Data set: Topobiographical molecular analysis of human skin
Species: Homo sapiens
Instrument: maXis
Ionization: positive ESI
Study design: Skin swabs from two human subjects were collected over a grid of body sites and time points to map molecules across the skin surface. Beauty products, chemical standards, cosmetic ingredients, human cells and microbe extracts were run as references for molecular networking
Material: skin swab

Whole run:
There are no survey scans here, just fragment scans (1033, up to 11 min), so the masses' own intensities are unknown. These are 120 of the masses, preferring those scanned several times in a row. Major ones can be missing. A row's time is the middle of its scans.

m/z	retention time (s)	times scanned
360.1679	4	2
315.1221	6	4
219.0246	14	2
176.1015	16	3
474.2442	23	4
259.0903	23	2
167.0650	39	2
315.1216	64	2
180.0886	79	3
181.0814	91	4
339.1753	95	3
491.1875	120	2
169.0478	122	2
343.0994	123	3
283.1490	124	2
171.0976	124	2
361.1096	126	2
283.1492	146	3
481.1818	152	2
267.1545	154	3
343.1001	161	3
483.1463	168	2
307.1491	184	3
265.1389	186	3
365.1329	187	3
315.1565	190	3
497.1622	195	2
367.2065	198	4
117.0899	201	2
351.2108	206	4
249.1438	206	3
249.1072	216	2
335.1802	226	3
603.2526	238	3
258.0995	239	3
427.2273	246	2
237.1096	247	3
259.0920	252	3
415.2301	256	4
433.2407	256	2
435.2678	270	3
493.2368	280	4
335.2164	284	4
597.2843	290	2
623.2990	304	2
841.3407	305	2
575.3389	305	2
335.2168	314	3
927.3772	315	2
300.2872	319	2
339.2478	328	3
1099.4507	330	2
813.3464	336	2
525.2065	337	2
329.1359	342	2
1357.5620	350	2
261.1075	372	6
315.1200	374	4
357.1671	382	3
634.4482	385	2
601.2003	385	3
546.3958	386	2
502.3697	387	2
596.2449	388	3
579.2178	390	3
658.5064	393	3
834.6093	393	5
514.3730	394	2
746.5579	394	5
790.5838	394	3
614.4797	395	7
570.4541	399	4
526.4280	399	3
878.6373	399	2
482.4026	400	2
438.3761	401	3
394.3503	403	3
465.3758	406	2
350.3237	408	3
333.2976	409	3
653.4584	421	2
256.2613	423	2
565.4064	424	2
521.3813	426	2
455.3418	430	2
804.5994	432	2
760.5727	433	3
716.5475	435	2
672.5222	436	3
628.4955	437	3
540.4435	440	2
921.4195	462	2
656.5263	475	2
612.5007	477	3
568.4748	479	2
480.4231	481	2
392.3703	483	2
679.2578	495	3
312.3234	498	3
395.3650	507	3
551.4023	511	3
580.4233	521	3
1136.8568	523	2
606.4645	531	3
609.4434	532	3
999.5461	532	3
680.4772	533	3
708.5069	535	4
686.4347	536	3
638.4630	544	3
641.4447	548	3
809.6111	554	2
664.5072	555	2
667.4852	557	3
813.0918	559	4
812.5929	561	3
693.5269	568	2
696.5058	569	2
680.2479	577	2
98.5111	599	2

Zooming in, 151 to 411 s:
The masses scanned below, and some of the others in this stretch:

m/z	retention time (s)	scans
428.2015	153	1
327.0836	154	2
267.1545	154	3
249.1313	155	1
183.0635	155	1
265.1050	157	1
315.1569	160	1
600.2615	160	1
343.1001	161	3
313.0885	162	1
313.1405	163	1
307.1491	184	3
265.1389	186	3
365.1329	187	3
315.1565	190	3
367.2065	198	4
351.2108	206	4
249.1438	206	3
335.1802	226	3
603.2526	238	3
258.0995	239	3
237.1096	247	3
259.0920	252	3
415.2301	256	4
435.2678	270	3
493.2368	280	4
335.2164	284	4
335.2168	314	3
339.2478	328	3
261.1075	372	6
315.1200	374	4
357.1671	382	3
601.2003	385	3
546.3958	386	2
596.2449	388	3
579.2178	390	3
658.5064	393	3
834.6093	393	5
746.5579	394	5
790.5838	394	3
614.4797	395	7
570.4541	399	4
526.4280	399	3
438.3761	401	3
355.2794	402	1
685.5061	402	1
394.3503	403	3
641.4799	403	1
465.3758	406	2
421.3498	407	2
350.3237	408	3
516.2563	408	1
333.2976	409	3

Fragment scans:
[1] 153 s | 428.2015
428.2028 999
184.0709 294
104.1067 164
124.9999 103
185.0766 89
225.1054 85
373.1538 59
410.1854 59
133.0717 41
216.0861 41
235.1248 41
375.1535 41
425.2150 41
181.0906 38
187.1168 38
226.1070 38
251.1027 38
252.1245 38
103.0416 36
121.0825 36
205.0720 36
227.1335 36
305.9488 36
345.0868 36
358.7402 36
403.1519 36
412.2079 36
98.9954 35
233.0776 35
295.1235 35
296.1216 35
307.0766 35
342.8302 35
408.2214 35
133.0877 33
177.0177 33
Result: A weak lead: LPC 9:1;O2, C17H34NO9P, [M+H]+. A better scan would help confirm this.
Peak assignments: m/z 104.1067 C5H14NO+; m/z 124.9999 C2H6O4P+; m/z 177.0177 C9H5O4+; m/z 184.0709 C5H15NO4P+; m/z 216.0861 C9H14NO5+; m/z 251.1027 C10H20O5P+; m/z 296.1216 C11H23NO6P+; m/z 375.1535 C17H28O7P+ (loss of 2 H2O + NH3); m/z 428.2028 C17H35NO9P+ precursor

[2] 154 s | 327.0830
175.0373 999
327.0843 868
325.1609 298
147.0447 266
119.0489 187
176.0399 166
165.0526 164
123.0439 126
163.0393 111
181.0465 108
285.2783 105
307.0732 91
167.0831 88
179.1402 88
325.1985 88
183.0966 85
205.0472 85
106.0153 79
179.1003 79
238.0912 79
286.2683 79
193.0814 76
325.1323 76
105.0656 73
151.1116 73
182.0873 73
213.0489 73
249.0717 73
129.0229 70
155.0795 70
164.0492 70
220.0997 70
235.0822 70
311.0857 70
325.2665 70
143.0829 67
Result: Ion formula probably C18H15O6+. A better scan would help confirm this.
Peak assignments: m/z 119.0489 C8H7O+; m/z 123.0439 C7H7O2+; m/z 143.0829 C11H11+; m/z 147.0447 C9H7O2+; m/z 163.0393 C9H7O3+; m/z 165.0526 C9H9O3+; m/z 167.0831 C13H11+; m/z 175.0373 C10H7O3+; m/z 181.0465 C9H9O4+; m/z 205.0472 C11H9O4+; m/z 327.0843 C18H15O6+ precursor

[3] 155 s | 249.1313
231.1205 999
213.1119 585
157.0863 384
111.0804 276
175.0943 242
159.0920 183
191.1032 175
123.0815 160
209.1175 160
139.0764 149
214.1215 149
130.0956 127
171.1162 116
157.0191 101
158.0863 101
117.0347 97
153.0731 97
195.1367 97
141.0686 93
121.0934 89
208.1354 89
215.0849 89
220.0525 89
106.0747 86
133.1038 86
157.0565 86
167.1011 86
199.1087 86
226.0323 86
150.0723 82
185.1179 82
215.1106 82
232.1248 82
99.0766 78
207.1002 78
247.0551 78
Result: A weak lead: MG 8:1;O2, C11H20O6, [M+H]+. A better scan would help confirm this.
Peak assignments: m/z 111.0804 C7H11O+; m/z 117.0347 C8H5O+; m/z 123.0815 C8H11O+; m/z 139.0764 C8H11O2+; m/z 153.0731 C5H13O5+ (loss of C6H8O); m/z 157.0863 C8H13O3+ (loss of C3H8O3); m/z 175.0943 C8H15O4+ (loss of C3H6O2); m/z 185.1179 C10H17O3+ (loss of CH2O2 + H2O); m/z 213.1119 C11H17O4+ (loss of 2 H2O); m/z 231.1205 C11H19O5+ (loss of H2O)

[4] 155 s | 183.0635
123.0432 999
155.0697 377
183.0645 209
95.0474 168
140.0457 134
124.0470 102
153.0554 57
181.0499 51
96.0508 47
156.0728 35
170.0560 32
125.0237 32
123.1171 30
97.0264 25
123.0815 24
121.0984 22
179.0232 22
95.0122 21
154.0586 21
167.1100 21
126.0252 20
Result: Tentatively Syringaldehyde, COc1cc(C=O)cc(OC)c1O (C9H10O4, [M+H]+). Class: Phenols.
Peak assignments: m/z 95.0474 C6H7O+ (loss of C3H4O3); m/z 123.0432 C7H7O2+ (loss of C2H4O2); m/z 153.0554 C8H9O3+ (loss of CH2O); m/z 155.0697 C8H11O3+ (loss of CO); m/z 183.0645 C9H11O4+ precursor
Possible structures for C9H10O4 [M+H]+ (probability): Syringaldehyde, COc1cc(C=O)cc(OC)c1O (69%); other (31%)

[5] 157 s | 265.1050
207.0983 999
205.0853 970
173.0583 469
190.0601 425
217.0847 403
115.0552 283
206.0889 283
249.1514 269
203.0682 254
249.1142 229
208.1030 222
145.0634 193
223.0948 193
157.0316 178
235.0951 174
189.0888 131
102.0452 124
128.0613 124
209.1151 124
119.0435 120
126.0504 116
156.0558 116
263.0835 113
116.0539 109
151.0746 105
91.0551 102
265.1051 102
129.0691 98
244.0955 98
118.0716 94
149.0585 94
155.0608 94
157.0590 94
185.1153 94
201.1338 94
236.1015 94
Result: Ion formula probably C14H17O5+. May be an in-source fragment.
Peak assignments: m/z 91.0551 C7H7+; m/z 115.0552 C9H7+; m/z 129.0691 C10H9+; m/z 145.0634 C10H9O+; m/z 149.0585 C9H9O2+; m/z 151.0746 C9H11O2+; m/z 173.0583 C11H9O2+ (loss of C3H8O3); m/z 189.0888 C12H13O2+ (loss of C2H4O3); m/z 203.0682 C12H11O3+ (loss of C2H6O2); m/z 205.0853 C12H13O3+ (loss of C2H4O2); m/z 207.0983 C12H15O3+ (loss of C2H2O2); m/z 209.1151 C12H17O3+ (loss of C2O2); m/z 217.0847 C13H13O3+ (loss of CH4O2); m/z 223.0948 C12H15O4+ (loss of C2H2O); m/z 235.0951 C13H15O4+ (loss of CH2O); m/z 265.1051 C14H17O5+ precursor

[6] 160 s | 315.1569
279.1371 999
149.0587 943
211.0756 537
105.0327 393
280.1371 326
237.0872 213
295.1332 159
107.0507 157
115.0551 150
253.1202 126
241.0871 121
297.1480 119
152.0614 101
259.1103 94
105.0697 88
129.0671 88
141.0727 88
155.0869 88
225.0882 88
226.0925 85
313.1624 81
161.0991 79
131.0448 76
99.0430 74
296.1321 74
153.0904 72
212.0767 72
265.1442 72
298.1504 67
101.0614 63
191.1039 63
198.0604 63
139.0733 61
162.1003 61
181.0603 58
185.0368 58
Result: Probably not a sample metabolite as such: calcium adduct ion, CaC13H27N2O4+.

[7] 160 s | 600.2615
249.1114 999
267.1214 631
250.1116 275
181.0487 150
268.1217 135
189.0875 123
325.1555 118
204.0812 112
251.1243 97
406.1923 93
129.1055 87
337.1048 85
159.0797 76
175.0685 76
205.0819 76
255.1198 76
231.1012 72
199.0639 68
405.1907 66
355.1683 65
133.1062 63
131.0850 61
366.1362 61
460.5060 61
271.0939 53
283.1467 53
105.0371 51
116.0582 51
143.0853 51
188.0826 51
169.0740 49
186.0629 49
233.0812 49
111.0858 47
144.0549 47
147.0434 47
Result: Likely Lyoniresinol 9'-glucoside, COc1cc(C2c3c(cc(OC)c(O)c3OC)CC(CO)C2COC2OC(CO)C(O)C(O)C2O)cc(OC)c1O or a close isomer (C28H38O13, [M+NH4]+). Class: Lignan glycosides.
Peak assignments: m/z 131.0850 C10H11+; m/z 143.0853 C11H11+; m/z 147.0434 C9H7O2+; m/z 159.0797 C11H11O+; m/z 181.0487 C9H9O4+; m/z 204.0812 C15H10N+; m/z 231.1012 C14H15O3+; m/z 233.0812 C13H13O4+; m/z 249.1114 C14H17O4+; m/z 251.1243 C14H19O4+; m/z 255.1198 C13H19O5+; m/z 267.1214 C14H19O5+; m/z 271.0939 C16H15O4+; m/z 283.1467 C22H19+; m/z 325.1555 C24H21O+; m/z 366.1362 C14H24NO10+; m/z 406.1923 C14H32NO12+
Possible structures for C28H38O13 [M+NH4]+ (probability): Lyoniresinol 9'-glucoside, COc1cc(C2c3c(cc(OC)c(O)c3OC)CC(CO)C2COC2OC(CO)C(O)C(O)C2O)cc(OC)c1O (34%); Lyoniresinol 9-glucoside, COc1cc(C2c3c(cc(OC)c(O)c3OC)CC(COC3OC(CO)C(O)C(O)C3O)C2CO)cc(OC)c1O (24%); COc1cc(C2c3c(cc(OC)c(OC)c3O)CC(COC3OC(CO)C(O)C(O)C3O)C2CO)cc(O)c1OC (10%); COc1cc(C2c3c(cc(OC)c(OC)c3O)CC(CO)C2COC2OC(CO)C(O)C(O)C2O)cc(OC)c1O (5%); COc1cc(C2c3cc(OC)c(OC)c(O)c3CC(CO)C2CO)cc(OC)c1OC1OC(CO)C(O)C(O)C1O (3%); other (24%)

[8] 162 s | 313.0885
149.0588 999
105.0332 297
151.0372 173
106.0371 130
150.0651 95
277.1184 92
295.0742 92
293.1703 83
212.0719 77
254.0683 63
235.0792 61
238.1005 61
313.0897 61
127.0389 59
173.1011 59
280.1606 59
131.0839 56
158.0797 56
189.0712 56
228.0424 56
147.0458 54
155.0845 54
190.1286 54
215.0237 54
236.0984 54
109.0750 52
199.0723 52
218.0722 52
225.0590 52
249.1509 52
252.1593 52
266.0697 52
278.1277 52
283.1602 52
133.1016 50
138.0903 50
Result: Ion formula probably C14H17O8+. A better scan would help confirm this.
Peak assignments: m/z 105.0332 C7H5O+; m/z 127.0389 C6H7O3+; m/z 131.0839 C10H11+; m/z 133.1016 C10H13+; m/z 149.0588 C9H9O2+; m/z 151.0372 C8H7O3+; m/z 155.0845 C12H11+; m/z 199.0723 C13H11O2+; m/z 225.0590 C7H13O8+ (loss of C7H4); m/z 313.0897 C14H17O8+ precursor

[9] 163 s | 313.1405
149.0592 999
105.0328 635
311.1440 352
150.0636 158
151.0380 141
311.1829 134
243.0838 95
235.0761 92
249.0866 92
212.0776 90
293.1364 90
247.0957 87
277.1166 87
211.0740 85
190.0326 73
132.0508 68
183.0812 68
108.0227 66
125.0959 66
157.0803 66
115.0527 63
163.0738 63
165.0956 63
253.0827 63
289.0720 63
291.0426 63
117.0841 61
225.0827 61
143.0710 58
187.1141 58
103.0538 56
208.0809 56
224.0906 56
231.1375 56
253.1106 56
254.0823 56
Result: Ion formula probably C19H21O4+. A better scan would help confirm this.
Peak assignments: m/z 103.0538 C8H7+; m/z 105.0328 C7H5O+; m/z 115.0527 C9H7+; m/z 125.0959 C8H13O+; m/z 143.0710 C7H11O3+; m/z 149.0592 C9H9O2+; m/z 151.0380 C8H7O3+; m/z 163.0738 C10H11O2+; m/z 183.0812 C13H11O+; m/z 211.0740 C14H11O2+; m/z 231.1375 C15H19O2+ (loss of C4H2O2); m/z 235.0761 C16H11O2+; m/z 247.0957 C14H15O4+ (loss of C5H6); m/z 249.0866 C17H13O2+; m/z 253.0827 C16H13O3+ (loss of C3H8O)

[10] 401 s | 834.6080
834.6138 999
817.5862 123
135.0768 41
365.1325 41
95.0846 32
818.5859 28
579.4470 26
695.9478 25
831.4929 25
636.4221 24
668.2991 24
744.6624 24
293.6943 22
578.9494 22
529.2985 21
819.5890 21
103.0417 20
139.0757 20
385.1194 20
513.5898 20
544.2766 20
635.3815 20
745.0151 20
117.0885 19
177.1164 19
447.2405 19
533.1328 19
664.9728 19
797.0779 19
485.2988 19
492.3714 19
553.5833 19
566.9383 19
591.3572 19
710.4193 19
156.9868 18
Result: Ion formula probably C41H88NO15+. A better scan would help confirm this.

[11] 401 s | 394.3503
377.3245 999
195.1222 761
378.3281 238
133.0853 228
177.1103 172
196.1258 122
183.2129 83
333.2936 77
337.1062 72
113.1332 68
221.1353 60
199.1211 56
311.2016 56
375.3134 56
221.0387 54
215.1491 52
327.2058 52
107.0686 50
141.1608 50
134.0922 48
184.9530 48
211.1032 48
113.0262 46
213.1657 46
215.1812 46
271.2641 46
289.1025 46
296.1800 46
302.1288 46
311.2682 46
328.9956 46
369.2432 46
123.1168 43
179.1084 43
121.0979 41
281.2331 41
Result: Ion formula probably C21H48NO5+. Class: Organooxygen compounds.
Peak assignments: m/z 107.0686 C4H11O3+; m/z 113.1332 C8H17+; m/z 123.1168 C9H15+; m/z 195.1222 C8H19O5+; m/z 377.3245 C21H45O5+ (loss of NH3)
Possible structures for C21H44O5 [M+NH4]+ (probability): 2-[2-[2-(2-tridecoxyethoxy)ethoxy]ethoxy]ethanol, CCCCCCCCCCCCCOCCOCCOCCOCCO (11%); other (89%)

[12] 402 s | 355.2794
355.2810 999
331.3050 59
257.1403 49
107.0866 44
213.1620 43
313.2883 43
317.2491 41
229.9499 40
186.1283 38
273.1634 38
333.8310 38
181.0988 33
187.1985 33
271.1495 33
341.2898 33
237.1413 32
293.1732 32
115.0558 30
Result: Ion formula probably C19H40NaO4+. Another ion of the same compound would help confirm this.

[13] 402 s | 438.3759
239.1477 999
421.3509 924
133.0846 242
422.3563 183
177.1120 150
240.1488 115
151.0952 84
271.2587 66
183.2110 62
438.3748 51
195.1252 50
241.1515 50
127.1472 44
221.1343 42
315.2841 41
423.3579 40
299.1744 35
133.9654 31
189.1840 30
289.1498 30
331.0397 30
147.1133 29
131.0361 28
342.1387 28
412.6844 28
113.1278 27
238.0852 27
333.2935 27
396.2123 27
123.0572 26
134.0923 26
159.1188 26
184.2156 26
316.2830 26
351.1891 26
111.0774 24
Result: Ion formula probably C23H52NO6+.
Peak assignments: m/z 127.1472 C9H19+; m/z 151.0952 C6H15O4+; m/z 183.2110 C13H27+; m/z 239.1477 C10H23O6+; m/z 421.3509 C23H49O6+ (loss of NH3); m/z 438.3748 C23H52NO6+ precursor
Possible structures for C23H48O6 [M+NH4]+ (probability): 2-[2-[2-[2-(2-tridecoxyethoxy)ethoxy]ethoxy]ethoxy]ethanol, CCCCCCCCCCCCCOCCOCCOCCOCCOCCO (22%); other (78%)

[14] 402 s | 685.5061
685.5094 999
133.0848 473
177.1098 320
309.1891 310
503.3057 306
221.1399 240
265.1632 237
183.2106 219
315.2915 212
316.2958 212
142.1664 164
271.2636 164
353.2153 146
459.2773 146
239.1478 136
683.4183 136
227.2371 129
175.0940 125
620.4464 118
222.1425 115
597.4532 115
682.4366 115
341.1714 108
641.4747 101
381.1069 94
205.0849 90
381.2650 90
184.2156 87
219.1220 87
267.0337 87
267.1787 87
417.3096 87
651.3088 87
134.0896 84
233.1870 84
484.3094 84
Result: Ion formula probably C35H73O12+. Another ion of the same compound would help confirm this.
Peak assignments: m/z 133.0848 C6H13O3+; m/z 175.0940 C8H15O4+; m/z 177.1098 C8H17O4+; m/z 183.2106 C13H27+; m/z 205.0849 C12H13O3+; m/z 219.1220 C10H19O5+; m/z 227.2371 C15H31O+; m/z 233.1870 C16H25O+; m/z 239.1478 C10H23O6+; m/z 265.1632 C12H25O6+; m/z 267.1787 C12H27O6+; m/z 271.2636 C17H35O2+; m/z 309.1891 C14H29O7+; m/z 353.2153 C16H33O8+; m/z 459.2773 C20H43O11+; m/z 503.3057 C22H47O12+; m/z 597.4532 C31H65O10+ (loss of C4H8O2); m/z 641.4747 C33H69O11+ (loss of C2H4O); m/z 685.5094 C35H73O12+ precursor

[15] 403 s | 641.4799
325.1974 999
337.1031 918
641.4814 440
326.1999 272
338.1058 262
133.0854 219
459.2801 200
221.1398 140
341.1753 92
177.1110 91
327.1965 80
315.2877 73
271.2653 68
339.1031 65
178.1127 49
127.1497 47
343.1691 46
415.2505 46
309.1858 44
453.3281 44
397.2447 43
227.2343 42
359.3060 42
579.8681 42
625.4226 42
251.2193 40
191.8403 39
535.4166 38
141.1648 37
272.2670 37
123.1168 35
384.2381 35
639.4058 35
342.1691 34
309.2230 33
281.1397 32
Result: Ion formula probably C33H69O11+. A better scan would help confirm this.

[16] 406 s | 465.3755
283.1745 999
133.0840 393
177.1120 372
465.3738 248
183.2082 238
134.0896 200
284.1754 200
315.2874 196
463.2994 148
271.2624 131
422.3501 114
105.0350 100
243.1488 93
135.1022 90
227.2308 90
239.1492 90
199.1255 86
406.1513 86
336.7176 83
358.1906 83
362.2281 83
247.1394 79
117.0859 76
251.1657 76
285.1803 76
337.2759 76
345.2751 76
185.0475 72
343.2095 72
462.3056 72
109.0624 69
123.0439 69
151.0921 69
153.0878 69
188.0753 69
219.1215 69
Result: Ion formula probably C25H53O7+. A better scan would help confirm this.
Peak assignments: m/z 109.0624 C7H9O+; m/z 123.0439 C7H7O2+; m/z 135.1022 C6H15O3+; m/z 183.2082 C13H27+; m/z 219.1215 C10H19O5+; m/z 239.1492 C10H23O6+; m/z 251.1657 C15H23O3+; m/z 271.2624 C17H35O2+; m/z 283.1745 C12H27O7+; m/z 315.2874 C19H39O3+; m/z 465.3738 C25H53O7+ precursor
Possible structures for C25H52O7 [M+H]+ (probability): CCCCCCCCCCCCCOCCOCCOCCOCCOCCOCCO (26%); CCCCCCCCC(CCCC)OCCOCCOCCOCCOCCOCCO (7%); CCCCCCCC(CCCCC)OCCOCCOCCOCCOCCOCCO (6%); CCCCCCC(CCCCC)COCCOCCOCCOCCOCCOCCO (4%); CC(C)CCCCCCCCCCOCCOCCOCCOCCOCCOCCO (3%); other (54%)

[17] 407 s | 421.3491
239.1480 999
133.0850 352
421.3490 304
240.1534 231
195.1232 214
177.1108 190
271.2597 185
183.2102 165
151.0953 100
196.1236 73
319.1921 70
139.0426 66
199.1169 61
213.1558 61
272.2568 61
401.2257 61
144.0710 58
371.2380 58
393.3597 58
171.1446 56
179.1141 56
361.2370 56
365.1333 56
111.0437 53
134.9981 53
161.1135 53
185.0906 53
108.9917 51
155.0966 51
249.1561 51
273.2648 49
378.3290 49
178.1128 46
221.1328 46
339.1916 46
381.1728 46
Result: Ion C23H49O6+, likely [M+H]+ of C23H48O6; structure open.
Peak assignments: m/z 111.0437 C6H7O2+; m/z 151.0953 C6H15O4+; m/z 183.2102 C13H27+; m/z 195.1232 C8H19O5+; m/z 239.1480 C10H23O6+; m/z 271.2597 C17H35O2+; m/z 421.3490 C23H49O6+ precursor
Possible structures for C23H48O6 [M+H]+ (probability): 2-[2-[2-[2-(2-tridecoxyethoxy)ethoxy]ethoxy]ethoxy]ethanol, CCCCCCCCCCCCCOCCOCCOCCOCCOCCO (20%); CC(C)CCCCCCCCCCOCCOCCOCCOCCOCCO (6%); other (74%)

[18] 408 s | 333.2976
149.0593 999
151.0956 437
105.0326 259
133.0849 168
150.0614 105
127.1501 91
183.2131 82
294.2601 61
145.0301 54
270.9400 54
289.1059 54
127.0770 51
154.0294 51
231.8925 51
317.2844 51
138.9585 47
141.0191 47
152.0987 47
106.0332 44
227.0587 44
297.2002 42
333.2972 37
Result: Ion C19H41O4+, likely [M+H]+ of C19H40O4; structure open.

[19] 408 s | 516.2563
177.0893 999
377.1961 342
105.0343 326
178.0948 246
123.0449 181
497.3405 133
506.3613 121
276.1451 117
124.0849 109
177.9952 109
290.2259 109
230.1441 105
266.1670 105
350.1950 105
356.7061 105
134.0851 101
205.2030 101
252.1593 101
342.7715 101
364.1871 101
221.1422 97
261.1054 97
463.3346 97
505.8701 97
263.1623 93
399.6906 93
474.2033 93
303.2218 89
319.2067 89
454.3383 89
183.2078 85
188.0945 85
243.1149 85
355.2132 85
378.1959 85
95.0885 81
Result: Ion C28H38NO8+, likely [M+NH4]+ of C28H34O8; structure open. A better scan would help confirm this.
Peak assignments: m/z 105.0343 C7H5O+; m/z 123.0449 C7H7O2+; m/z 177.0893 C11H13O2+; m/z 177.9952 C4H4NO7+; m/z 183.2078 C13H27+; m/z 243.1149 C19H15+; m/z 252.1593 C14H22NO3+; m/z 263.1623 C16H23O3+; m/z 276.1451 C12H22NO6+; m/z 350.1950 C19H28NO5+; m/z 364.1871 C23H26NO3+; m/z 377.1961 C21H29O6+

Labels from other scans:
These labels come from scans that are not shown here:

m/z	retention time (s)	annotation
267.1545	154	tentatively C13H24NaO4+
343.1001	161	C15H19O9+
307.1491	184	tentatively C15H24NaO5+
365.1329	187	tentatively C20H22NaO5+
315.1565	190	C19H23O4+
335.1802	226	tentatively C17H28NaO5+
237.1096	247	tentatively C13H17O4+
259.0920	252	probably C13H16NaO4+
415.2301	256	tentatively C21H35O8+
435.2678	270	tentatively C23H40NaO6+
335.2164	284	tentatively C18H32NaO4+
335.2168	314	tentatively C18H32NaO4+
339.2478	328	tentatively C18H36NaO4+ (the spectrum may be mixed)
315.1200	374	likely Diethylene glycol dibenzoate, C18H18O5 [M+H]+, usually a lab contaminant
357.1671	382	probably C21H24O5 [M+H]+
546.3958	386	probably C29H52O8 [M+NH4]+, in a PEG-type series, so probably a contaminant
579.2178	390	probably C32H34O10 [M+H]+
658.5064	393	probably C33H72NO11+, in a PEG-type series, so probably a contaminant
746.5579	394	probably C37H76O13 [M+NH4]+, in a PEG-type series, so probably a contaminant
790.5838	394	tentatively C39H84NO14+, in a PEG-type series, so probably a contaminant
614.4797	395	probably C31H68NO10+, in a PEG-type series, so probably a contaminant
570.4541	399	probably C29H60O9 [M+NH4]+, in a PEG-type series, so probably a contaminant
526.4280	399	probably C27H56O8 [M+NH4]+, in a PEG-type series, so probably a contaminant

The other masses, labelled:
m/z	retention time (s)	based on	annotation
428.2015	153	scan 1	tentatively LPC 9:1;O2, C17H34NO9P [M+H]+
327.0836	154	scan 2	tentatively C18H15O6+
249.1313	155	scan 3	tentatively MG 8:1;O2, C11H20O6 [M+H]+
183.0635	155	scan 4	tentatively Syringaldehyde, C9H10O4 [M+H]+
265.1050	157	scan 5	tentatively C14H17O5+
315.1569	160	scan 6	probably a calcium adduct ion
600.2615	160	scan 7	likely Lyoniresinol 9'-glucoside or an isomer, C28H38O13 [M+NH4]+
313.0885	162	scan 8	tentatively C14H17O8+
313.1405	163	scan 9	tentatively C19H21O4+
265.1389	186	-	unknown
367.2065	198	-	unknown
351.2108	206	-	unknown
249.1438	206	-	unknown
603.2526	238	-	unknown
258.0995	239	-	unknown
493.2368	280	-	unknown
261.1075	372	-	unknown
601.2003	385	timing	probably [M+Na]+ of the molecule that gives 579.2178 (C32H34O10)
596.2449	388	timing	probably [M+NH4]+ of the molecule that gives 579.2178 (C32H34O10)
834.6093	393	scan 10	tentatively C41H88NO15+, in a PEG-type series, so probably a contaminant
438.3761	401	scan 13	tentatively C23H52NO6+, in a PEG-type series, so probably a contaminant
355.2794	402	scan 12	tentatively C19H40NaO4+
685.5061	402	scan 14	tentatively C35H73O12+
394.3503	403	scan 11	tentatively C21H48NO5+, in a PEG-type series, so probably a contaminant
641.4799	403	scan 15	tentatively C33H69O11+
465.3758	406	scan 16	tentatively C25H53O7+
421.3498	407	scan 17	probably C23H48O6 [M+H]+
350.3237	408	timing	probably [M+NH4]+ of the molecule that gives 333.2976 (C19H40O4)
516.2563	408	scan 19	probably C28H34O8 [M+NH4]+
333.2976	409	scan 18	probably C19H40O4 [M+H]+

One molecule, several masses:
- At 390 s, 3 masses probably come from one molecule, C32H34O10: 579.2178 [M+H]+, 601.2003 [M+Na]+ and 596.2449 [M+NH4]+.
- At 409 s, 2 masses probably come from one molecule, C19H40O4: 333.2976 [M+H]+ and 350.3237 [M+NH4]+.